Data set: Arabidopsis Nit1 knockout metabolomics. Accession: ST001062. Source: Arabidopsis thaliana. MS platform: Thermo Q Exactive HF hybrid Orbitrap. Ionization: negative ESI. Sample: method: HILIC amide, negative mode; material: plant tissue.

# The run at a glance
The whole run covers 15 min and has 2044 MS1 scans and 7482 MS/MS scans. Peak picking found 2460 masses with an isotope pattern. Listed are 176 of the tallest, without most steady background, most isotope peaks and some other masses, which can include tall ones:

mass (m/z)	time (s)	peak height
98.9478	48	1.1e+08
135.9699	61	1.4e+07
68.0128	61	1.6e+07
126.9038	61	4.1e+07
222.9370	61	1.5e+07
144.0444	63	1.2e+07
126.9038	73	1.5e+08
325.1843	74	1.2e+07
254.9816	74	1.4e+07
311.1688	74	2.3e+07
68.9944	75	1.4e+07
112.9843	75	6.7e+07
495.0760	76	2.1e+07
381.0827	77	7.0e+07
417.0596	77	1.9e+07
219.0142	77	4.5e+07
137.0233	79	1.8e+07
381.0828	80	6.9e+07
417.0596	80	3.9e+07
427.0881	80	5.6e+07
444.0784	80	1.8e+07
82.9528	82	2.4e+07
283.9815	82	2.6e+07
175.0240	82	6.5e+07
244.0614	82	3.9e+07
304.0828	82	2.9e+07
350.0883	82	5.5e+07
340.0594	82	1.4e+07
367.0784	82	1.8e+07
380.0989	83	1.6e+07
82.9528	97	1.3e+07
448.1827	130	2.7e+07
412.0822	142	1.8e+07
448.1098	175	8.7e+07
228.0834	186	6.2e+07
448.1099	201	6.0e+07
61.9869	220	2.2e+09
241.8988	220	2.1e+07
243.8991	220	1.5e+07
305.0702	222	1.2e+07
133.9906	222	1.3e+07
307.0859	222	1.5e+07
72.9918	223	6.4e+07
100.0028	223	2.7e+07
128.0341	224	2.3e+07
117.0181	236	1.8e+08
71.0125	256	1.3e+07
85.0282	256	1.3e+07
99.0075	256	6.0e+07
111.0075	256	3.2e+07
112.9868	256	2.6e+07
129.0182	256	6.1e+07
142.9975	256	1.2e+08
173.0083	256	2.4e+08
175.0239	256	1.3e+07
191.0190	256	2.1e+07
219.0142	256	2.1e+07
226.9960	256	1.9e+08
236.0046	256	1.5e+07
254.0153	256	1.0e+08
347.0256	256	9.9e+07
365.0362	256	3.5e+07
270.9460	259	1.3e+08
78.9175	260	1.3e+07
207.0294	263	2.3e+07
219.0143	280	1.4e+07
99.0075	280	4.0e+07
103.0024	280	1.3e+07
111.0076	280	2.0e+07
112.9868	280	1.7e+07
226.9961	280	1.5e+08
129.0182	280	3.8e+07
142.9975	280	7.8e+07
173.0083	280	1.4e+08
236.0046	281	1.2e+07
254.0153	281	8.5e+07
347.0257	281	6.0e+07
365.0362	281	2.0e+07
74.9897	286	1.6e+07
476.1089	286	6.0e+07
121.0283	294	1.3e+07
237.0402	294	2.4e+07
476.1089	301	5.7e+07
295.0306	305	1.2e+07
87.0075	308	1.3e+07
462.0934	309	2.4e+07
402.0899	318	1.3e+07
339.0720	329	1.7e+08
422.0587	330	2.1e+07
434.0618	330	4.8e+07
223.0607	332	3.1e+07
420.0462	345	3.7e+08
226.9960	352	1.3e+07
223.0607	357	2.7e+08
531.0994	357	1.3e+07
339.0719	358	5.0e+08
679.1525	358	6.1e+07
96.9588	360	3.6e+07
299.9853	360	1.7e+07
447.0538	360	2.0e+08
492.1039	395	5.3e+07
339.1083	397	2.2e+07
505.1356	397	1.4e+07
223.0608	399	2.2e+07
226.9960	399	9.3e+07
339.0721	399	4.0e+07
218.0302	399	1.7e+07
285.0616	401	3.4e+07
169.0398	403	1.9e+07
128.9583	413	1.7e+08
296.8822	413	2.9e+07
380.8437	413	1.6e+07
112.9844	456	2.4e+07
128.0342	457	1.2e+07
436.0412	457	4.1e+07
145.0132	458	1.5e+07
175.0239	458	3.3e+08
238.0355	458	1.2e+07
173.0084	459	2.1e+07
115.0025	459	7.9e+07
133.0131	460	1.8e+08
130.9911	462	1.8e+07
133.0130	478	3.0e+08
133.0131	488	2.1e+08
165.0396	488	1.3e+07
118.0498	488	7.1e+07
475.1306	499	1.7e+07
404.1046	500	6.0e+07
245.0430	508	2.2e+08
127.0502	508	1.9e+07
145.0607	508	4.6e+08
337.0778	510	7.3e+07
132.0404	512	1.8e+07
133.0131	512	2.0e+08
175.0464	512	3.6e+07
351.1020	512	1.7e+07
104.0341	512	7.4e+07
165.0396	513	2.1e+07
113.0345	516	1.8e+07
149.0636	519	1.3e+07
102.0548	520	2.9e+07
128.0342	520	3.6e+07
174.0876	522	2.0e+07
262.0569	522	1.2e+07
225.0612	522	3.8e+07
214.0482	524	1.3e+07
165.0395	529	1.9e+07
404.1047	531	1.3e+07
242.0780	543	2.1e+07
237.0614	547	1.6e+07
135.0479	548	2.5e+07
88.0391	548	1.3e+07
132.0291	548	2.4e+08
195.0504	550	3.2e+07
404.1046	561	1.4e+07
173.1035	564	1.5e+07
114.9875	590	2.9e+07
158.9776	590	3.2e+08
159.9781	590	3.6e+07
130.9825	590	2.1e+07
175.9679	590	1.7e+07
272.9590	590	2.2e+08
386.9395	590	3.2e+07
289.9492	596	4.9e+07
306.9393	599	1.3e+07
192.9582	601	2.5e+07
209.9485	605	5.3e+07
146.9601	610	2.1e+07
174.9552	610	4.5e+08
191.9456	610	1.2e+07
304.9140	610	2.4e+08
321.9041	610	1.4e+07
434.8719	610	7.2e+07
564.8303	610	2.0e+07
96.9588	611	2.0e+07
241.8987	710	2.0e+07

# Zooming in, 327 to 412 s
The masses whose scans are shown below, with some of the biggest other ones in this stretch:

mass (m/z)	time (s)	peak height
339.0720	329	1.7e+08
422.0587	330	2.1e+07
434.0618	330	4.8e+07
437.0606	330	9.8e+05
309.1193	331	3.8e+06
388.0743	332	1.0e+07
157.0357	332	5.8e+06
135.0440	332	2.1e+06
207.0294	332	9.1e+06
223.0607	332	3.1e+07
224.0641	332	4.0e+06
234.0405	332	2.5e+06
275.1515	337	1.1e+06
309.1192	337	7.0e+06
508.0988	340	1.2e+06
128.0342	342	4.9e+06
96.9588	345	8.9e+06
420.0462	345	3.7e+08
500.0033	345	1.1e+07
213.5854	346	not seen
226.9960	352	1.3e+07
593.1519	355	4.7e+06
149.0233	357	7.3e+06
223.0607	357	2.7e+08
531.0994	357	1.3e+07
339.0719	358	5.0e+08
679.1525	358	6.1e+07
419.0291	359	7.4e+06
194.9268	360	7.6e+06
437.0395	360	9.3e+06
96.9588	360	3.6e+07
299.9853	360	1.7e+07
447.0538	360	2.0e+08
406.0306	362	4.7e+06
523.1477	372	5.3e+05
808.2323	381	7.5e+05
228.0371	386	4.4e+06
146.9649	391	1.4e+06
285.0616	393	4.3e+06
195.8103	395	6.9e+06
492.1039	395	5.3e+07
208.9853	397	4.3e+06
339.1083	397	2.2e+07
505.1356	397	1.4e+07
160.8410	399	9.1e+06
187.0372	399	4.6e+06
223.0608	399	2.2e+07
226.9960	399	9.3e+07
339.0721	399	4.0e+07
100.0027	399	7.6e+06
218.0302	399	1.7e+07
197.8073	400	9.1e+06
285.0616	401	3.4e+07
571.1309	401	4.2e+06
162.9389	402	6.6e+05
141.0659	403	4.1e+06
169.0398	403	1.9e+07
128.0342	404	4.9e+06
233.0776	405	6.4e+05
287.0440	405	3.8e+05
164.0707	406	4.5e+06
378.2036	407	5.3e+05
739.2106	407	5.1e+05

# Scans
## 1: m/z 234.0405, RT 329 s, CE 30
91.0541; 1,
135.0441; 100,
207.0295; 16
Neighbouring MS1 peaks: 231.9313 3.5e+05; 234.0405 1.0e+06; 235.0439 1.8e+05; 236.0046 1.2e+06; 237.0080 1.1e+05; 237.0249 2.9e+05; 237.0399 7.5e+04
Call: Best ion formula, uncertain: C11H8NO5-.
Peak formulas, by exact mass: 135.0441: C8H7O2- loss of C3HNO3

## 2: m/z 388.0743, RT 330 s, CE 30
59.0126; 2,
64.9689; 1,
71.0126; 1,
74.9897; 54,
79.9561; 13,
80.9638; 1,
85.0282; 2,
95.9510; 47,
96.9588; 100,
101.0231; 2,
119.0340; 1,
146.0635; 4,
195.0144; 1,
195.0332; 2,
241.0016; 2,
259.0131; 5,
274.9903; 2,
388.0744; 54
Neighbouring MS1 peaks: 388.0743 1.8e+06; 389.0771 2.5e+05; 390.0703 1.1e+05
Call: Candidate ion formulas, none certain: C12H22NO9S2-, score 0.47. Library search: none.

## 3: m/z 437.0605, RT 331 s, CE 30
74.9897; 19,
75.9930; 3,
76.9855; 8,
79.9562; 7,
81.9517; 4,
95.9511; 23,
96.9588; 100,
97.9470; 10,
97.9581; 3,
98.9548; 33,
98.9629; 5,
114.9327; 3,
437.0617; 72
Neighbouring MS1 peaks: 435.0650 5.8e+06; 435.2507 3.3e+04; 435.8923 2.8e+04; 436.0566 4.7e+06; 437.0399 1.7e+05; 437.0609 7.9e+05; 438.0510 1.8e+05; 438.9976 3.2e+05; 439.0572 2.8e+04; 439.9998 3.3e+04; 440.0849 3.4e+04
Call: Likely inorganic or metal-containing ion.

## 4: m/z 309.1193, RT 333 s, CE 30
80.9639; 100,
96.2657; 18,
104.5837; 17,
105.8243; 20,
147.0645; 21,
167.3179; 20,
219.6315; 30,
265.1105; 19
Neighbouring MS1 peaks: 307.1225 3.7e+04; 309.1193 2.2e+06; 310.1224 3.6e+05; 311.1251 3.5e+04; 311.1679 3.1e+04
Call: Ion formula C12H21O9-; adduct and structure open. A better scan would help confirm this. Much of the strong signal is not assigned to this ion.

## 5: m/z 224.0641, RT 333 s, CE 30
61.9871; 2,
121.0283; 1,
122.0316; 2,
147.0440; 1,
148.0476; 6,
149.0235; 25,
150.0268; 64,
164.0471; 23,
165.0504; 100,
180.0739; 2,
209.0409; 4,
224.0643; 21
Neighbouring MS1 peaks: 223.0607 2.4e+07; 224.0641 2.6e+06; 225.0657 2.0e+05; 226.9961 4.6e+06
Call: Ion formula C11H11O5-; adduct and structure open. What was isolated is the M+1 isotope of that ion.

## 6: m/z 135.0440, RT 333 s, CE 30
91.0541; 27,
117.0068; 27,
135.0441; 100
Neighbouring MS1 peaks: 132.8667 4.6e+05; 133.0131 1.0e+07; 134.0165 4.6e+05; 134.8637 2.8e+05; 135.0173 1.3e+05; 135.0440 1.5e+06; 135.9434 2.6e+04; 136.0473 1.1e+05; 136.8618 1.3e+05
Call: Comes out with scan 1, which has this ion among its fragments, so it may be a piece broken off in the ion source. Without that clue: Best ion formula, uncertain: C8H7O2-. May be an in-source fragment.

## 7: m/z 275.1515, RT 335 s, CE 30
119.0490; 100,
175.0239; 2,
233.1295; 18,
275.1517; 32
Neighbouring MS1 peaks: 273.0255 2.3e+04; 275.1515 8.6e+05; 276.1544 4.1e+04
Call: [M-H]- of C14H20N4O2, probably Coumaroyl agmatine, NC(N)=NCCCCNC(=O)C=Cc1ccc(O)cc1. Likely class: Cinnamic acids and derivatives.
Structure candidates for C14H20N4O2 [M-H]-, most likely first: Coumaroyl agmatine, NC(N)=NCCCCNC(=O)C=Cc1ccc(O)cc1, p=0.76; not listed, p=0.24
Peak formulas, by exact mass: 119.0490: C8H7O- (piece *C=Cc1ccc(O)cc1); 275.1517: precursor

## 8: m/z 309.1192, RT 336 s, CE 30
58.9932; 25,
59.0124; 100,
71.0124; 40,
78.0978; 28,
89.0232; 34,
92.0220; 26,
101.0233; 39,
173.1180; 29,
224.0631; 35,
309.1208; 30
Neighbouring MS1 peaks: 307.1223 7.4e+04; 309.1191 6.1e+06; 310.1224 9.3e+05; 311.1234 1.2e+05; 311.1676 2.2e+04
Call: Best ion formula, uncertain: C12H21O9-.
Structure candidates, most likely first: CC1OC(C)(OC2OC(CO)C(O)C(O)C2O)C(O)C1O as [M-H]-, p=0.13; OCC1OC(CC2OC(CO)C(O)C(O)C2O)C(O)C1O as [M-H]-, p=0.08; CC1OC(OCC2OCC(O)C(O)C2O)C(O)C(O)C1O as [M-H]-, p=0.06; CC(=CCOC1OC(CO)C(O)C(O)C1O)CO as [M+HCOO]-, p=0.04; not listed, p=0.69
Peak formulas, by exact mass: 59.0124: C2H3O2-; 71.0124: C3H3O2-; 89.0232: C3H5O3-; 101.0233: C4H5O3-; 173.1180: C9H17O3- loss of C3H4O6

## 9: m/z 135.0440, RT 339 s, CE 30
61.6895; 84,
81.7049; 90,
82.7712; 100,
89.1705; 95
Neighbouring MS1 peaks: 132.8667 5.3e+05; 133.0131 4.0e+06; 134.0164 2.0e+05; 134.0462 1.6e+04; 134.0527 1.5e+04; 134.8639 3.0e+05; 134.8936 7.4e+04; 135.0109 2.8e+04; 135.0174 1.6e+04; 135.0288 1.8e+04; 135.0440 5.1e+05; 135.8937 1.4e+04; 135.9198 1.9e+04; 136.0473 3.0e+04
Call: Appears at about the same time as scan 1, which has this ion among its fragments, so it may be a piece broken off in the ion source. Without that clue: Best ion formula, uncertain: C8H7O2-. A better scan would help confirm this.

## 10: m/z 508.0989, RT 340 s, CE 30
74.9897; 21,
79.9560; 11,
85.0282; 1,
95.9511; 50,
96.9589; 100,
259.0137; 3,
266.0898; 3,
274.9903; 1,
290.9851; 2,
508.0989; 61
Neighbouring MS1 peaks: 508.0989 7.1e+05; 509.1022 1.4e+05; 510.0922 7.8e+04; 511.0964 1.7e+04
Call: No formula scored well. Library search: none.

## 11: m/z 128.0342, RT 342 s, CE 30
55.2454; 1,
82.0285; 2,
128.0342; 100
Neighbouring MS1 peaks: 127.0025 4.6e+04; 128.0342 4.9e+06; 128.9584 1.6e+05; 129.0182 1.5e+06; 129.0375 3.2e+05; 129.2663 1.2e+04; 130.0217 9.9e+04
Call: Ion formula C5H6NO3-; adduct and structure open. Likely class: Carboxylic acids and derivatives. A better scan would help confirm this.
Peak formulas, by exact mass: 82.0285: C4H4NO- loss of CH2O2; 128.0342: precursor

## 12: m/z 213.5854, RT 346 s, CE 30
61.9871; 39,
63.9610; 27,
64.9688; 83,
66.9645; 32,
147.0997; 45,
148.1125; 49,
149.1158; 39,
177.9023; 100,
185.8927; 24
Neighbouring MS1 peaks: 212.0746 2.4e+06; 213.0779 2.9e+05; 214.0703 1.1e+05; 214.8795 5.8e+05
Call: Likely inorganic or metal-containing ion.

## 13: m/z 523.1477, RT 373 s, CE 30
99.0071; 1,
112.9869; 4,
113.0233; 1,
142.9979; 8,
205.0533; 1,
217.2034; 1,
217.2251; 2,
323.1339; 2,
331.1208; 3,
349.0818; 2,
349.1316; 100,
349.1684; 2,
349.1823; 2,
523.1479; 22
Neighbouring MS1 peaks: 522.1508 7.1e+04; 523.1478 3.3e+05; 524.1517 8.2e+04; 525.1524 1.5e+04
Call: By mass alone: 142.9979 C5H3O5-. No formula scored well. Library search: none.

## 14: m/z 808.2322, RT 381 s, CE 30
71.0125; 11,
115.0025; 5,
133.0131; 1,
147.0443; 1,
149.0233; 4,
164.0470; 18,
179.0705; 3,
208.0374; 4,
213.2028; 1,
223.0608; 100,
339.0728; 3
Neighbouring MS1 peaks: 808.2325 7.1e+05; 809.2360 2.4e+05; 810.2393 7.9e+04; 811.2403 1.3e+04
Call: By mass alone: 115.0025 C4H3O4-, 71.0125 C3H3O2-. No formula scored well. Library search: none.

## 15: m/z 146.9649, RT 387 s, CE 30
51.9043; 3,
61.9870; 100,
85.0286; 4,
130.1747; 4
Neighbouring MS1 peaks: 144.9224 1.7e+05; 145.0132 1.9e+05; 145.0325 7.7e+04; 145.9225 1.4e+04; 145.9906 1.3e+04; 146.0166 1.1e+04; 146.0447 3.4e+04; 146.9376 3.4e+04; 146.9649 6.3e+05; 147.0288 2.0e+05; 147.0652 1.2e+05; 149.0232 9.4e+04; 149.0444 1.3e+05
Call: Likely inorganic or metal-containing ion.

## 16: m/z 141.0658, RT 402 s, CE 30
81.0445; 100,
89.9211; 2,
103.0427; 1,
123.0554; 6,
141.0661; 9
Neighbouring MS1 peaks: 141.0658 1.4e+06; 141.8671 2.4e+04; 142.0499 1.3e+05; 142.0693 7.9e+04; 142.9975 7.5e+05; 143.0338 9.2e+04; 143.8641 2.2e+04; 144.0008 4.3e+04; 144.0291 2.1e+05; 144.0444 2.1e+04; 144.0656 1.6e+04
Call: Best ion formula, uncertain: C6H9N2O2-. A better scan would help confirm this.
Peak formulas, by exact mass: 81.0445: C4H5N2- loss of C2H4O2; 123.0554: C6H7N2O- loss of H2O; 141.0661: precursor

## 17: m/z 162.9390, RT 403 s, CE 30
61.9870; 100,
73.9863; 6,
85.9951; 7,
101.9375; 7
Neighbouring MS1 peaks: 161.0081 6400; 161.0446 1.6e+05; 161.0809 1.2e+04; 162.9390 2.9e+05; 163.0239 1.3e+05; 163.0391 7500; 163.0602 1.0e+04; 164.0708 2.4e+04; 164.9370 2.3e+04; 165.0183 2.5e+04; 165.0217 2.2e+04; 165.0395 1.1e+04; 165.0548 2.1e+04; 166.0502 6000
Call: Likely inorganic or metal-containing ion.

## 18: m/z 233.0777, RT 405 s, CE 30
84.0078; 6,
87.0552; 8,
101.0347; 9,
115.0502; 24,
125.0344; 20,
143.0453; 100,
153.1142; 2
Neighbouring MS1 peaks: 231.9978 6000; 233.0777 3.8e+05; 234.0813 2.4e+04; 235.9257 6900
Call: Tentatively O=CNCC(=O)NC1OC(CO)C(O)C1O (C8H14N2O6, [M-H]-). Likely class: Carboxylic acids and derivatives.
Structure candidates for C8H14N2O6 [M-H]-, most likely first: O=CNCC(=O)NC1OC(CO)C(O)C1O, p=0.54; NC(=O)CN(C=O)C1OC(CO)C(O)C1O, p=0.03; O=CNCC(=O)NC1OCC(O)C(O)C1O (in silico), p=0.03; not listed, p=0.40
Peak formulas, by exact mass: 84.0078: C3H2NO2- loss of C5H11NO4; 87.0552: C3H7N2O- loss of C5H6O5; 101.0347: C3H5N2O2- loss of C5H8O4; 115.0502: C4H7N2O2- loss of C4H6O4; 125.0344: C5H5N2O2- loss of C3H8O4; 143.0453: C5H7N2O3- loss of C3H6O3

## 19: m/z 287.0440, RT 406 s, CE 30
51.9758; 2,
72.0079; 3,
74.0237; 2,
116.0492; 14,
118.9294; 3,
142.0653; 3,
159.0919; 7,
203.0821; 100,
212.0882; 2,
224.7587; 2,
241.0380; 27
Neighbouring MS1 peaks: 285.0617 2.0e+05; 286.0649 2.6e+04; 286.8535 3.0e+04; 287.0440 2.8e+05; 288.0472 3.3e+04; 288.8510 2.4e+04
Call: By mass alone: 116.0492 C8H6N-. Candidate ion formulas, none certain: C11H12ClN2O5-, score 0.41. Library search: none.

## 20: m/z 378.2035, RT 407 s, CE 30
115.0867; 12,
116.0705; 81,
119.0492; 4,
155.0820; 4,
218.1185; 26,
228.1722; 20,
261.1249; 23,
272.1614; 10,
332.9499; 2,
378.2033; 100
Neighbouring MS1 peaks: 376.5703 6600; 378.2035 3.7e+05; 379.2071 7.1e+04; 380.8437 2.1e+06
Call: By mass alone: 116.0705 C5H10NO2-, 115.0867 C5H11N2O-. No formula scored well. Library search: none.

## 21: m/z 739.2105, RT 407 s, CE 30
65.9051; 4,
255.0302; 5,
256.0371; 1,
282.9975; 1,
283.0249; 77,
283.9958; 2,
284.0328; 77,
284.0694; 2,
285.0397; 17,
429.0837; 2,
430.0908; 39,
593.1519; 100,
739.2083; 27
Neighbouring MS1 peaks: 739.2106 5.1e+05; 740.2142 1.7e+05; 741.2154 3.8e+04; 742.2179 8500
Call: Ion formula C33H39O19-; adduct and structure open.

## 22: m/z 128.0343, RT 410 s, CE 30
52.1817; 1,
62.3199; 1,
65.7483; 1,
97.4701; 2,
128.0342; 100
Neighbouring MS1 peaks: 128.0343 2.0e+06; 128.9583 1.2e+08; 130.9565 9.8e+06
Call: Best ion formula, uncertain: C5H6NO3-. A better scan would help confirm this.

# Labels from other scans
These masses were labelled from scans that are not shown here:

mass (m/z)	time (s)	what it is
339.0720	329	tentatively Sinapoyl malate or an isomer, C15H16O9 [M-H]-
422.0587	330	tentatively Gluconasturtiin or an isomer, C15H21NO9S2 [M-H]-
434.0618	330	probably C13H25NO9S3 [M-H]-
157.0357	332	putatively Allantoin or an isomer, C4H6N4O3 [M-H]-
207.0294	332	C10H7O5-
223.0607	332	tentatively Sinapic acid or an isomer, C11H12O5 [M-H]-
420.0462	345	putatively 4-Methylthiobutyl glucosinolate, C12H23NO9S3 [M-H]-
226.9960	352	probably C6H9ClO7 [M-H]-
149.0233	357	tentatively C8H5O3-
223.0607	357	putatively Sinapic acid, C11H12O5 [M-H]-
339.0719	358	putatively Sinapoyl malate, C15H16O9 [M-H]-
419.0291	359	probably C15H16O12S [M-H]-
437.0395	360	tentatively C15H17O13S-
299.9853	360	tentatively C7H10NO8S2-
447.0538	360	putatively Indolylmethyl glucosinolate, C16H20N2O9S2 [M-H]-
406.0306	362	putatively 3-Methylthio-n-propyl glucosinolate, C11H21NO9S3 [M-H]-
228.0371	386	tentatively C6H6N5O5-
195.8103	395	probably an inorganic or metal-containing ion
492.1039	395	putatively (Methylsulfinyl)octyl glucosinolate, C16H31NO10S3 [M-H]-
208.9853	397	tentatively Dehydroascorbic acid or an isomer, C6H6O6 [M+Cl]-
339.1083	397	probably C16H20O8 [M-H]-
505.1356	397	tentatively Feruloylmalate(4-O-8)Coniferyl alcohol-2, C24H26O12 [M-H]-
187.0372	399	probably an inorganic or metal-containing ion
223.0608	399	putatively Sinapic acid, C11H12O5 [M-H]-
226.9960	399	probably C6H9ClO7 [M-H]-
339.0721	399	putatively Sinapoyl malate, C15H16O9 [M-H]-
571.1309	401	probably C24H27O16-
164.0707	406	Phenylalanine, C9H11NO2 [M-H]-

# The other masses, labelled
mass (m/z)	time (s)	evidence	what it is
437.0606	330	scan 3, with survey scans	probably an isotope peak of 434.0618
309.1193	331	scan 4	probably C12H21O9- (the spectrum may be mixed)
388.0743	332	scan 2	unlabelled
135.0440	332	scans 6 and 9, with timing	C8H7O2-, probably an in-source fragment of the molecule that gives 234.0405 (tentatively C11H8NO5-)
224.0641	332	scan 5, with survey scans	probably an isotope peak of 223.0607
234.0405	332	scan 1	tentatively C11H8NO5-
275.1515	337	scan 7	likely Coumaroyl agmatine, C14H20N4O2 [M-H]-
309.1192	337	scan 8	tentatively C12H21O9-
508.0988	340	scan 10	unlabelled
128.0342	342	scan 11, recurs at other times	probably C5H6NO3- (perhaps background, or a peak's tail)
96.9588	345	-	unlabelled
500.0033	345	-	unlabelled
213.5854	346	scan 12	probably an inorganic or metal-containing ion (not in the survey scan, so doubtful)
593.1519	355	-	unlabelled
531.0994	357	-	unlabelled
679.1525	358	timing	probably [2M-H]- of the molecule that gives 339.0719 (putatively Sinapoyl malate)
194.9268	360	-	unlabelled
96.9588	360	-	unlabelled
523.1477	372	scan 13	unlabelled
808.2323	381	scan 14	unlabelled
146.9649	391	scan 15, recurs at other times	probably an inorganic or metal-containing ion (perhaps background, or a peak's tail)
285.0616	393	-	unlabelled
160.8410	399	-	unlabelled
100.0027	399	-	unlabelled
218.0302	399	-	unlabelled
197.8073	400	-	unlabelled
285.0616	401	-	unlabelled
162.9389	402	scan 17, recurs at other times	probably an inorganic or metal-containing ion (perhaps background, or a peak's tail)
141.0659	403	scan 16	tentatively C6H9N2O2-
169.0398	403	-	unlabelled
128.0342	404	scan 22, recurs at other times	tentatively C5H6NO3- (perhaps background, or a peak's tail)
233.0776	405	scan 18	tentatively O=CNCC(=O)NC1OC(CO)C(O)C1O, C8H14N2O6 [M-H]-
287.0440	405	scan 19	unlabelled
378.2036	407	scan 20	unlabelled
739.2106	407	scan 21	probably C33H39O19-

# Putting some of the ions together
- At 358 s, 2 masses probably come from one molecule, putatively Sinapoyl malate (C15H16O9): 339.0719 [M-H]- and 679.1525 [2M-H]-.